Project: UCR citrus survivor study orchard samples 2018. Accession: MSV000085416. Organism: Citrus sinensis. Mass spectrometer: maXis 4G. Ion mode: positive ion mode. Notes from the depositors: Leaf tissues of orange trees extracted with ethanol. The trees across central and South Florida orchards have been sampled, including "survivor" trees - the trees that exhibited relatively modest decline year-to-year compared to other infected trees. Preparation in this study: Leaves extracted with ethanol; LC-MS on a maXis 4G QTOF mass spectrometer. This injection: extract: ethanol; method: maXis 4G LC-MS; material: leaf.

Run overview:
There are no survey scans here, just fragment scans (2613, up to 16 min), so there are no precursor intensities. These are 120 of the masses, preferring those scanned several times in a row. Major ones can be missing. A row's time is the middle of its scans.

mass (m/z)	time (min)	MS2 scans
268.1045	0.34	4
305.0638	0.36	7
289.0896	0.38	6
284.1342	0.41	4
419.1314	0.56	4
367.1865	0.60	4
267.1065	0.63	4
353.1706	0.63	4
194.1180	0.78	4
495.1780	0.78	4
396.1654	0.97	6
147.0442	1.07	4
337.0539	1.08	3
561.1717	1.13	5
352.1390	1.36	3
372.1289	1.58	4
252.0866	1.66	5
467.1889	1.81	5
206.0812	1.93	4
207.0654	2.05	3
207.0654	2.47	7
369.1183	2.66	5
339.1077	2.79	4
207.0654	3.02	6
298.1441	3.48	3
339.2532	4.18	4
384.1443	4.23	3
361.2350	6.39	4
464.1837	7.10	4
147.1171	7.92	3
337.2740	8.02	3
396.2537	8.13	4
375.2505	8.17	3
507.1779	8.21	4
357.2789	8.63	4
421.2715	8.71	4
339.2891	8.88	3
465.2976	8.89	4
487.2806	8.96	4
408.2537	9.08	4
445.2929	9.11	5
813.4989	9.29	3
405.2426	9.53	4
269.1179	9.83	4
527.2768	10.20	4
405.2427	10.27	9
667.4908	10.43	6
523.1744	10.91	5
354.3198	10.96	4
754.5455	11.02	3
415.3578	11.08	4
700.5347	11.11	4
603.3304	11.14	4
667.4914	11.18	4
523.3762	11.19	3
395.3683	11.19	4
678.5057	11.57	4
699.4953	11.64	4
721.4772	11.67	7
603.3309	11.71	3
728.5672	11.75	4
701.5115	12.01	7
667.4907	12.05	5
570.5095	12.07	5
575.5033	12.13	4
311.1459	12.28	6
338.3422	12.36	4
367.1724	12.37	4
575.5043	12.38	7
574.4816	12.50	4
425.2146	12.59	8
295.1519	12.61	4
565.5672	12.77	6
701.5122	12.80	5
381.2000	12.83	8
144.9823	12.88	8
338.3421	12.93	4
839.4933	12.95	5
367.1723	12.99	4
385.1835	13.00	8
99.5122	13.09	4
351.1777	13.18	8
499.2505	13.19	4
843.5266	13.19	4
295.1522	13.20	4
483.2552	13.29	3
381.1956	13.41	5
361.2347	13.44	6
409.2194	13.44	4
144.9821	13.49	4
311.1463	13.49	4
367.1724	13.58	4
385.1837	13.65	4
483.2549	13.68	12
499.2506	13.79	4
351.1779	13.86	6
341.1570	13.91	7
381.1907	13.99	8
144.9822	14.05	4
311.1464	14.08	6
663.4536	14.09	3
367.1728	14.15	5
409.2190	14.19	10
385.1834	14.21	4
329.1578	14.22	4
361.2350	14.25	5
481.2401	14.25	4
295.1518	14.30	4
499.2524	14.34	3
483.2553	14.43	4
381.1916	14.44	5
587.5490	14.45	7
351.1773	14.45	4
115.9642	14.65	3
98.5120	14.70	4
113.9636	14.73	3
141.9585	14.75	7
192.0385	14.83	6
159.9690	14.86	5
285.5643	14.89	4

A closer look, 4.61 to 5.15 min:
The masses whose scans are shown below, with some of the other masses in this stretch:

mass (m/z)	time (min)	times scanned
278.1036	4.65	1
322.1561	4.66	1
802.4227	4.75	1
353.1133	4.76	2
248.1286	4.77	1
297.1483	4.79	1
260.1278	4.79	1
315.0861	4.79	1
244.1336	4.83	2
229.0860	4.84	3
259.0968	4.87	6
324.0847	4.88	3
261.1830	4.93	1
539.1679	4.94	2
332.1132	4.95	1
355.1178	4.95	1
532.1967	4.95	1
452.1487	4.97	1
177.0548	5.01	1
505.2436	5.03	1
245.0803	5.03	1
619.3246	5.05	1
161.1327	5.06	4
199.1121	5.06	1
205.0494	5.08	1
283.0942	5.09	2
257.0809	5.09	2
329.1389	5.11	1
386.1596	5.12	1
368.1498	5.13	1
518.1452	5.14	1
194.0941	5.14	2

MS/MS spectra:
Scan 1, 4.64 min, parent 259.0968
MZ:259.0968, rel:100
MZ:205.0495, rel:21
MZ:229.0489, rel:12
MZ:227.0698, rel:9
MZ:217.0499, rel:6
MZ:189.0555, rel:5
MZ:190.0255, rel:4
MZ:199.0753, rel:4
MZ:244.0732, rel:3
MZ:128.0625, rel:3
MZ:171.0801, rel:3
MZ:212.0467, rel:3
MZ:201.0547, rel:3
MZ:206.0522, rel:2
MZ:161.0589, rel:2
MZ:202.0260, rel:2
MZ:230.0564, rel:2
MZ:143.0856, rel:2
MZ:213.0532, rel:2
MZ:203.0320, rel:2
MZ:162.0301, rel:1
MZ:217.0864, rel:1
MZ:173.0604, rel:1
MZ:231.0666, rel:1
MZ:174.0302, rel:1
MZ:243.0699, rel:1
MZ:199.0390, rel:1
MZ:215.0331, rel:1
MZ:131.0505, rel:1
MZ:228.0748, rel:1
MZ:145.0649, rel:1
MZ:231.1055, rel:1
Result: Composition C15H15O4+; not identified further. (p = 1.00).
Fragment ions: 259.0968: C15H15O4+ (precursor) | 244.0732: C14H12O4+• | 229.0489: C13H9O4+ | 227.0698: C14H11O3+ | 217.0864: C13H13O3+ | 217.0499: C12H9O4+ | 215.0331: C12H7O4+ | 212.0467: C13H8O3+• | 205.0495: C11H9O4+ | 202.0260: C11H6O4+• | 201.0547: C12H9O3+ | 199.0753: C13H11O2+ | 199.0390: C12H7O3+ | 190.0255: C10H6O4+• | 189.0555: C11H9O3+ | 173.0604: C11H9O2+ | 171.0801: C12H11O+ | 161.0589: C10H9O2+ | 145.0649: C10H9O+ | 143.0856: C11H11+ | 128.0625: C10H8+•

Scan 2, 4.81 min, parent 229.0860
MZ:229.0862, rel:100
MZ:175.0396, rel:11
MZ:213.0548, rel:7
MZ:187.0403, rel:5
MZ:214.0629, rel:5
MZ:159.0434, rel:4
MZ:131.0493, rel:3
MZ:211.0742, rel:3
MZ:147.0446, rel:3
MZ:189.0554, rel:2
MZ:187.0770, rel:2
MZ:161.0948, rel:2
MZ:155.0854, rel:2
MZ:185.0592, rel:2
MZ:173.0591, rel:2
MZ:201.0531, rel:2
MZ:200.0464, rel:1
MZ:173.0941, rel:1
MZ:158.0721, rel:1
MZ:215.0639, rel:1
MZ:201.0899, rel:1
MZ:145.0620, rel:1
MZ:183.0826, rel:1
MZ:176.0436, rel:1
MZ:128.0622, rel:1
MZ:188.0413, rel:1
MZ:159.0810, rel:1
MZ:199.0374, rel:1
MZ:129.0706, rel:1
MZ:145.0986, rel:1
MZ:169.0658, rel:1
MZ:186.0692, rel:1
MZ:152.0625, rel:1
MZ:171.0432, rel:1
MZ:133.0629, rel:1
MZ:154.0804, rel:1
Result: Likely formula C14H12O3 ([M+H]+, ion C14H13O3+). (p = 0.96).
Fragment ions: 229.0862: C14H13O3+ (precursor) | 214.0629: C13H10O3+• | 213.0548: C13H9O3+ | 211.0742: C14H11O2+ | 201.0899: C13H13O2+ | 200.0464: C12H8O3+• | 189.0554: C11H9O3+ | 185.0592: C12H9O2+ | 175.0396: C10H7O3+ | 173.0591: C11H9O2+ | 171.0432: C11H7O2+ | 159.0810: C11H11O+ | 159.0434: C10H7O2+ | 158.0721: C11H10O+• | 155.0854: C12H11+ | 147.0446: C9H7O2+ | 131.0493: C9H7O+ | 129.0706: C10H9+
Ranked candidates for C14H12O3 [M+H]+: Seselin, CC1(C)C=Cc2c(ccc3ccc(=O)oc23)O1, p=0.19 | Xanthyletin, CC1(C)C=Cc2cc3ccc(=O)oc3cc2O1, p=0.11 | something else, p=0.70

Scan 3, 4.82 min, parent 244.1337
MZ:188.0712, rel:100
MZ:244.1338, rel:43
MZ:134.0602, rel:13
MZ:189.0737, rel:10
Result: Likely formula C15H17NO2 ([M+H]+, ion C15H18NO2+). (p = 0.99). Class: Quinolines and derivatives.
Fragment ions: 244.1338: C15H18NO2+ (precursor) | 188.0712: C11H10NO2+ | 134.0602: C8H8NO+
Ranked candidates for C15H17NO2 [M+H]+: Cn1c(=O)c2c(c3ccccc31)OC(C)(C)CC2, p=0.20 | something else, p=0.80

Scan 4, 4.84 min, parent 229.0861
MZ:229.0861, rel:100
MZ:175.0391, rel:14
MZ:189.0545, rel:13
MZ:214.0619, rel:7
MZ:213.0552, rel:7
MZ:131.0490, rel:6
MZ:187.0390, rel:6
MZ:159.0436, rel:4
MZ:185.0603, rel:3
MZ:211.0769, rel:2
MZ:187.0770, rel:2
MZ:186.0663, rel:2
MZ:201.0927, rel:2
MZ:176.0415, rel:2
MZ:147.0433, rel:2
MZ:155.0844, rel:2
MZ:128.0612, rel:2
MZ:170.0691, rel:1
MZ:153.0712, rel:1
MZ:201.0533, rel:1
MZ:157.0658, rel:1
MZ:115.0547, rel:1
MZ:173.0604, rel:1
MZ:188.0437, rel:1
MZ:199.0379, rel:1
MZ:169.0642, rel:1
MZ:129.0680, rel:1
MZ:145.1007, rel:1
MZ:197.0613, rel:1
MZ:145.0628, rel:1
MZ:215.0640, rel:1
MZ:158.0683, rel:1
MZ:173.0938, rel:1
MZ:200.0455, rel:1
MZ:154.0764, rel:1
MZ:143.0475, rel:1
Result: Likely formula C14H12O3 ([M+H]+, ion C14H13O3+). (p = 0.95).
Fragment ions: 229.0861: C14H13O3+ (precursor) | 214.0619: C13H10O3+• | 213.0552: C13H9O3+ | 199.0379: C12H7O3+ | 189.0545: C11H9O3+ | 187.0390: C11H7O3+ | 185.0603: C12H9O2+ | 175.0391: C10H7O3+ | 173.0604: C11H9O2+ | 169.0642: C12H9O+ | 159.0436: C10H7O2+ | 147.0433: C9H7O2+ | 145.1007: C11H13+ | 131.0490: C9H7O+ | 128.0612: C10H8+• | 115.0547: C9H7+
Ranked candidates for C14H12O3 [M+H]+: Seselin, CC1(C)C=Cc2c(ccc3ccc(=O)oc23)O1, p=0.19 | Xanthyletin, CC1(C)C=Cc2cc3ccc(=O)oc3cc2O1, p=0.11 | something else, p=0.70

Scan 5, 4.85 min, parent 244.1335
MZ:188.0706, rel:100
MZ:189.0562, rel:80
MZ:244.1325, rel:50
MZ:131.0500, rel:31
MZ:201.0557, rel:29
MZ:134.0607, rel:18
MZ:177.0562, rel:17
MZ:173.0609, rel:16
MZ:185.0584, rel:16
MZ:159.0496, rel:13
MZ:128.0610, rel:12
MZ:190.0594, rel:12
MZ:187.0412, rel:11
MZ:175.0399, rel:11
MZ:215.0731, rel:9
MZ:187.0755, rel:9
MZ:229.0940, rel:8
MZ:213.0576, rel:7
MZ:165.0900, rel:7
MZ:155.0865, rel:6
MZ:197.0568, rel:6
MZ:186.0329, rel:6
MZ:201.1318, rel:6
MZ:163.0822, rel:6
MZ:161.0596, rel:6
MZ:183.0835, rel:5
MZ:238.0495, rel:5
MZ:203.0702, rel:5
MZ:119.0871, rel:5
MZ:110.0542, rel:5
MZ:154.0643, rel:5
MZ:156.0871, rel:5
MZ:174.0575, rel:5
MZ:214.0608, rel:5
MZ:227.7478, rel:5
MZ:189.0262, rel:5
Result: Likely formula C15H17NO2 ([M+H]+, ion C15H18NO2+).

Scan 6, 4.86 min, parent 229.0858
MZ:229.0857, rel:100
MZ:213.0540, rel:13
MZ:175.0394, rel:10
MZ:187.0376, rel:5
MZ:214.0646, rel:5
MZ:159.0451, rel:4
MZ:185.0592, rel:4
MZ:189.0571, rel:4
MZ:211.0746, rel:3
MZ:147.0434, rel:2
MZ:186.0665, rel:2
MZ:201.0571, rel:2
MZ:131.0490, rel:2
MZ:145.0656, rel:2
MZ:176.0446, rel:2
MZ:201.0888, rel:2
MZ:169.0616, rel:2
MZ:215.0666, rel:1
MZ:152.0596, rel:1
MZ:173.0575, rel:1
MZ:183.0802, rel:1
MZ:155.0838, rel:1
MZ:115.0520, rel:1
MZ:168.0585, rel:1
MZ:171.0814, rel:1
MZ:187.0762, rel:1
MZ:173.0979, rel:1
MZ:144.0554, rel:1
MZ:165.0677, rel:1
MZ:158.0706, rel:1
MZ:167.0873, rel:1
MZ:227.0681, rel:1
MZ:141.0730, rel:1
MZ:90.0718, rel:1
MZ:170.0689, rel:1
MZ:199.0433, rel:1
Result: Likely formula C14H12O3 ([M+H]+, ion C14H13O3+). (p = 0.95).
Fragment ions: 229.0857: C14H13O3+ (precursor) | 213.0540: C13H9O3+ | 211.0746: C14H11O2+ | 187.0762: C12H11O2+ | 186.0665: C12H10O2+• | 185.0592: C12H9O2+ | 183.0802: C13H11O+ | 175.0394: C10H7O3+ | 147.0434: C9H7O2+ | 145.0656: C10H9O+ | 131.0490: C9H7O+
Ranked candidates for C14H12O3 [M+H]+: Seselin, CC1(C)C=Cc2c(ccc3ccc(=O)oc23)O1, p=0.19 | Xanthyletin, CC1(C)C=Cc2cc3ccc(=O)oc3cc2O1, p=0.11 | something else, p=0.70

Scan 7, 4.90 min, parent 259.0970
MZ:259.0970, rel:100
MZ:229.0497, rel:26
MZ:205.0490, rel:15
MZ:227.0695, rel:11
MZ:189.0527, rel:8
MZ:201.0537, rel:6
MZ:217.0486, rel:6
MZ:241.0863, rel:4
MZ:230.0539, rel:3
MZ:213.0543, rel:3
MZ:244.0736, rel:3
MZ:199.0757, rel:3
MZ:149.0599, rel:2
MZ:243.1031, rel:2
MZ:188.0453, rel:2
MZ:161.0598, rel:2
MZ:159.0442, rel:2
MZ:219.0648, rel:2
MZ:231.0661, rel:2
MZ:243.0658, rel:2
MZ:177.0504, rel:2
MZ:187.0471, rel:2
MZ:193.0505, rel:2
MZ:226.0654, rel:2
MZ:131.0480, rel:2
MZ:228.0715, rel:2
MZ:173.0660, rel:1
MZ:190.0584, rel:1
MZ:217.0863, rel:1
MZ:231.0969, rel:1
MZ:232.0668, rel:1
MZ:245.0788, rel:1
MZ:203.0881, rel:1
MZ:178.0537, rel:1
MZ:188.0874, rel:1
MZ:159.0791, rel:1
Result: Composition C15H15O4+; not identified further. (p = 1.00).
Fragment ions: 259.0970: C15H15O4+ (precursor) | 244.0736: C14H12O4+• | 243.0658: C14H11O4+ | 241.0863: C15H13O3+ | 231.0661: C13H11O4+ | 229.0497: C13H9O4+ | 227.0695: C14H11O3+ | 219.0648: C12H11O4+ | 217.0863: C13H13O3+ | 217.0486: C12H9O4+ | 213.0543: C13H9O3+ | 205.0490: C11H9O4+ | 201.0537: C12H9O3+ | 199.0757: C13H11O2+ | 193.0505: C10H9O4+ | 161.0598: C10H9O2+ | 159.0442: C10H7O2+ | 149.0599: C9H9O2+

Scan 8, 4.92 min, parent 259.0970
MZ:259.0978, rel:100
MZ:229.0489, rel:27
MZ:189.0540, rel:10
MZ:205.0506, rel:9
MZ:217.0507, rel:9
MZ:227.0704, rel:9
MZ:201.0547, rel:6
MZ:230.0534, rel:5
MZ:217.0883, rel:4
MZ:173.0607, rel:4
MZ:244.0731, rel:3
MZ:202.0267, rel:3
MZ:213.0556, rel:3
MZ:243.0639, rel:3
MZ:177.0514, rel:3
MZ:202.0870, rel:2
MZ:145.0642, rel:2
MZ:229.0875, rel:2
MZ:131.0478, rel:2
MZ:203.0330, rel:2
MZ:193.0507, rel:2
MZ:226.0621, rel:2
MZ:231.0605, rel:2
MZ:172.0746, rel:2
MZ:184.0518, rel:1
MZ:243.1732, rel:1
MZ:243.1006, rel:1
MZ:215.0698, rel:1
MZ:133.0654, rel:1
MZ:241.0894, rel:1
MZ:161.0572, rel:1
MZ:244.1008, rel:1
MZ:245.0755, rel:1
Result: Composition C15H15O4+; not identified further. (p = 1.00).
Fragment ions: 259.0978: C15H15O4+ (precursor) | 244.0731: C14H12O4+• | 243.0639: C14H11O4+ | 229.0489: C13H9O4+ | 227.0704: C14H11O3+ | 217.0507: C12H9O4+ | 215.0698: C13H11O3+ | 213.0556: C13H9O3+ | 205.0506: C11H9O4+ | 203.0330: C11H7O4+ | 202.0267: C11H6O4+• | 201.0547: C12H9O3+ | 189.0540: C11H9O3+ | 145.0642: C10H9O+ | 133.0654: C9H9O+

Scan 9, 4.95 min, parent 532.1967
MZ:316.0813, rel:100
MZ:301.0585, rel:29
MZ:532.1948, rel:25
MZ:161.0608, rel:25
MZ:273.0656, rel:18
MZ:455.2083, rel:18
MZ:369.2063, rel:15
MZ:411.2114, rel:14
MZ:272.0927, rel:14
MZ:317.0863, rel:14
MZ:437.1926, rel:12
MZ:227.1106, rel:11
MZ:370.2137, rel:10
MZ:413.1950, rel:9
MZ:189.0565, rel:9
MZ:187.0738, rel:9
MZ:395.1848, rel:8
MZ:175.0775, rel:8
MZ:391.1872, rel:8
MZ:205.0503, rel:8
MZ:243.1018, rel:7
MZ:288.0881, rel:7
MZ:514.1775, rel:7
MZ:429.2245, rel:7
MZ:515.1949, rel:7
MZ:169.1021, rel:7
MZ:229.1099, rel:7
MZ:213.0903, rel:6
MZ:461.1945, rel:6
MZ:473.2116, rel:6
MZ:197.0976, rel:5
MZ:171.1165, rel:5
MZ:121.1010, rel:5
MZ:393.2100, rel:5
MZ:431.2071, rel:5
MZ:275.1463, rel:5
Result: Low-mass fragments fit 171.1165 C13H15+, 169.1021 C13H13+, 121.1010 C9H13+.

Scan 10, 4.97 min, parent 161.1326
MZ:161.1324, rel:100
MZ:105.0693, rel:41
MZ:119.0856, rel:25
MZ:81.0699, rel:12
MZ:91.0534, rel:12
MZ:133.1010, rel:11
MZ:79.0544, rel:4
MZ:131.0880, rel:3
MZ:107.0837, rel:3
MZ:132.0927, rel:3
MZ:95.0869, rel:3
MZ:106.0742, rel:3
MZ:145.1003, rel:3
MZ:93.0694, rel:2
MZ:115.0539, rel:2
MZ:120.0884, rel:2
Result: Composition C12H17+; not identified further. (p = 0.99).
Fragment ions: 161.1324: C12H17+ (precursor) | 145.1003: C11H13+ | 133.1010: C10H13+ | 119.0856: C9H11+ | 105.0693: C8H9+ | 93.0694: C7H9+ | 91.0534: C7H7+ | 81.0699: C6H9+ | 79.0544: C6H7+

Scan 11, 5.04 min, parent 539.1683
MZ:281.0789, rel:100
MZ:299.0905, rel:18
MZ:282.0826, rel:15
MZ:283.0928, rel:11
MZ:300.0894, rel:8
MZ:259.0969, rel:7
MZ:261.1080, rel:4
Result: Composition C30H28NaO8+; not identified further. (p = 0.99).
Fragment ions: 283.0928: C15H16NaO4+ | 281.0789: C15H14NaO4+ | 259.0969: C15H15O4+

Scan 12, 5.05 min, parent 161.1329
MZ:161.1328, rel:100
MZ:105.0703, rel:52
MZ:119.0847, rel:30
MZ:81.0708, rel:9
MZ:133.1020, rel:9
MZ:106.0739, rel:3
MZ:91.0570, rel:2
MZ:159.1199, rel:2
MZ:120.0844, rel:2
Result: Composition C12H17+; not identified further. (p = 0.99).
Fragment ions: 161.1328: C12H17+ (precursor) | 133.1020: C10H13+ | 119.0847: C9H11+ | 105.0703: C8H9+ | 81.0708: C6H9+

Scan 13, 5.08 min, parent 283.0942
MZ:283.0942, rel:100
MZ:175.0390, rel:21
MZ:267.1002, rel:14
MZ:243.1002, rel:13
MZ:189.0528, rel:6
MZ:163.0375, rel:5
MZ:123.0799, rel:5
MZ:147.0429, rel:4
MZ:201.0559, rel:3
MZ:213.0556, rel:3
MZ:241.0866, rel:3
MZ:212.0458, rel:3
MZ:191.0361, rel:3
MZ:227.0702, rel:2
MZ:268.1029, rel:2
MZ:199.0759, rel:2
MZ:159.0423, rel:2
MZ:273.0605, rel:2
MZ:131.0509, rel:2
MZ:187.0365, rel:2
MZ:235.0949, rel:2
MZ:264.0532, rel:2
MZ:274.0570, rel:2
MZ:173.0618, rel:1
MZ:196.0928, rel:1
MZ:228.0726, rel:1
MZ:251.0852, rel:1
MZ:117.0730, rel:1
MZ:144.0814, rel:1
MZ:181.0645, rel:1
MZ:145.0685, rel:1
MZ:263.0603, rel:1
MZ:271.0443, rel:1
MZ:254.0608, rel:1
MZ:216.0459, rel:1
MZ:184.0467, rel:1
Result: Likely formula C15H16O4 ([M+Na]+, ion C15H16NaO4+). (p = 0.91). Class: Coumarins and derivatives. This ion alone may not settle the call.
Fragment ions: 283.0942: C15H16NaO4+ (precursor) | 241.0866: C15H13O3+ | 227.0702: C14H11O3+ | 213.0556: C13H9O3+ | 199.0759: C13H11O2+ | 189.0528: C9H10NaO3+ | 187.0365: C9H8NaO3+ | 181.0645: C13H9O+ | 175.0390: C10H7O3+ | 159.0423: C8H8NaO2+ | 123.0799: C8H11O+

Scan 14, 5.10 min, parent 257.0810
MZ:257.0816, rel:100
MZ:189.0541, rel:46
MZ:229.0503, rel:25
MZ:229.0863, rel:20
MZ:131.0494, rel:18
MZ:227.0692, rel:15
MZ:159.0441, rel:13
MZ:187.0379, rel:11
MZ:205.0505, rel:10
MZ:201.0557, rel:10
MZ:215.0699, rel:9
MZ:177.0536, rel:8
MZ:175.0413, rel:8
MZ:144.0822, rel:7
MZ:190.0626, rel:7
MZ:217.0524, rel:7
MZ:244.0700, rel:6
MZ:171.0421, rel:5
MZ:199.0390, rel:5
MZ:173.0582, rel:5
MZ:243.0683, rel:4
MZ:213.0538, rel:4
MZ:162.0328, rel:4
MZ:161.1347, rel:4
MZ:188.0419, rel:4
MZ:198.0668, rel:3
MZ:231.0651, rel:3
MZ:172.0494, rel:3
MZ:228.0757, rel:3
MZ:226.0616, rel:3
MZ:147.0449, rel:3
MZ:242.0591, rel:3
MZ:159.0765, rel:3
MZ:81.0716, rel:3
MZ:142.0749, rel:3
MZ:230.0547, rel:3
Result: Composition C15H13O4+; not identified further. (p = 1.00). Class: Coumarins and derivatives.
Fragment ions: 257.0816: C15H13O4+ (precursor) | 231.0651: C13H11O4+ | 229.0863: C14H13O3+ | 229.0503: C13H9O4+ | 227.0692: C14H11O3+ | 215.0699: C13H11O3+ | 213.0538: C13H9O3+ | 205.0505: C11H9O4+ | 201.0557: C12H9O3+ | 199.0390: C12H7O3+ | 190.0626: C11H10O3+• | 189.0541: C11H9O3+ | 187.0379: C11H7O3+ | 177.0536: C10H9O3+ | 159.0441: C10H7O2+ | 147.0449: C9H7O2+ | 131.0494: C9H7O+

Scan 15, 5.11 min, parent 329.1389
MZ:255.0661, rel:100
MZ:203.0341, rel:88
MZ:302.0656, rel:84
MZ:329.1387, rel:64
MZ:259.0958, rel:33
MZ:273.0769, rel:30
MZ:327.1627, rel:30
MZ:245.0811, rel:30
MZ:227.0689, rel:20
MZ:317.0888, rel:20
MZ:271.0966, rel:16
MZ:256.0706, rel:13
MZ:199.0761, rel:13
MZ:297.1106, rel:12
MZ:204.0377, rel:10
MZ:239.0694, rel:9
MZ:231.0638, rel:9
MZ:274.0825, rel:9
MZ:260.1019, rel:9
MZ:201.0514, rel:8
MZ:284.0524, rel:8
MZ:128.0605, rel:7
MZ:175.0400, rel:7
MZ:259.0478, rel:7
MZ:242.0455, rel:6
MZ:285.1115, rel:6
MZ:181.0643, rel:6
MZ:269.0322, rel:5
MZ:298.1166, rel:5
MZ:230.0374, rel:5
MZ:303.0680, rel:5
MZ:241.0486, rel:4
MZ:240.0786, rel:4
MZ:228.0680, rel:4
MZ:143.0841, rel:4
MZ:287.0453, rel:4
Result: Tentative composition C19H21O5+. (p = 0.65).
Fragment ions: 329.1387: C19H21O5+ (precursor) | 297.1106: C18H17O4+ | 285.1115: C17H17O4+ | 273.0769: C15H13O5+ | 271.0966: C16H15O4+ | 259.0958: C15H15O4+ | 255.0661: C15H11O4+ | 245.0811: C14H13O4+ | 241.0486: C14H9O4+ | 239.0694: C15H11O3+ | 231.0638: C13H11O4+ | 227.0689: C14H11O3+ | 203.0341: C11H7O4+ | 199.0761: C13H11O2+ | 181.0643: C13H9O+

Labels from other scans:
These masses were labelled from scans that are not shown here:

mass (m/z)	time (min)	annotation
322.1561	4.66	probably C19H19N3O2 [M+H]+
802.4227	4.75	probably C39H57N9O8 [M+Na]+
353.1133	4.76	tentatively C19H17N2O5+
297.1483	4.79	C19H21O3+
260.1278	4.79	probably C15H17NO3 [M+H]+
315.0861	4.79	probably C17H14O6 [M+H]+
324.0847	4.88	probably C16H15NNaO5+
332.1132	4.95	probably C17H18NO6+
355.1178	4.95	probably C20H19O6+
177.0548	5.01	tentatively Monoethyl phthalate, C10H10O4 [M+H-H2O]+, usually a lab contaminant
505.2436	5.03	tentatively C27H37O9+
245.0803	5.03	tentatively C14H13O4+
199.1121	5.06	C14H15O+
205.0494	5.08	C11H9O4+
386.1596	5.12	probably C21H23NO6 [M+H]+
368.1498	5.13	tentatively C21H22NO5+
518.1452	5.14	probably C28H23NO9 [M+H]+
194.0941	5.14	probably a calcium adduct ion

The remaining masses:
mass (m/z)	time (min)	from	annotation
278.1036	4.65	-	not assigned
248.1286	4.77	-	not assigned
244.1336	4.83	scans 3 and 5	probably C15H17NO2 [M+H]+
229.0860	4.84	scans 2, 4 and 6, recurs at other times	probably C14H12O3 [M+H]+ (perhaps background, or a peak's tail)
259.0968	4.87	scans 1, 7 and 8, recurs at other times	C15H15O4+ (perhaps background, or a peak's tail)
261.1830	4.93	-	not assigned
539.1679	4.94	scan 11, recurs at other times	C30H28NaO8+ (perhaps background, or a peak's tail)
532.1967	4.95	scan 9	not assigned
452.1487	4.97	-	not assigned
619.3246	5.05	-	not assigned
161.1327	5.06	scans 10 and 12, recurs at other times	C12H17+ (perhaps background, or a peak's tail)
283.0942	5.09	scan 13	probably C15H16O4 [M+Na]+
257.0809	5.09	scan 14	C15H13O4+
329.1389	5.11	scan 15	tentatively C19H21O5+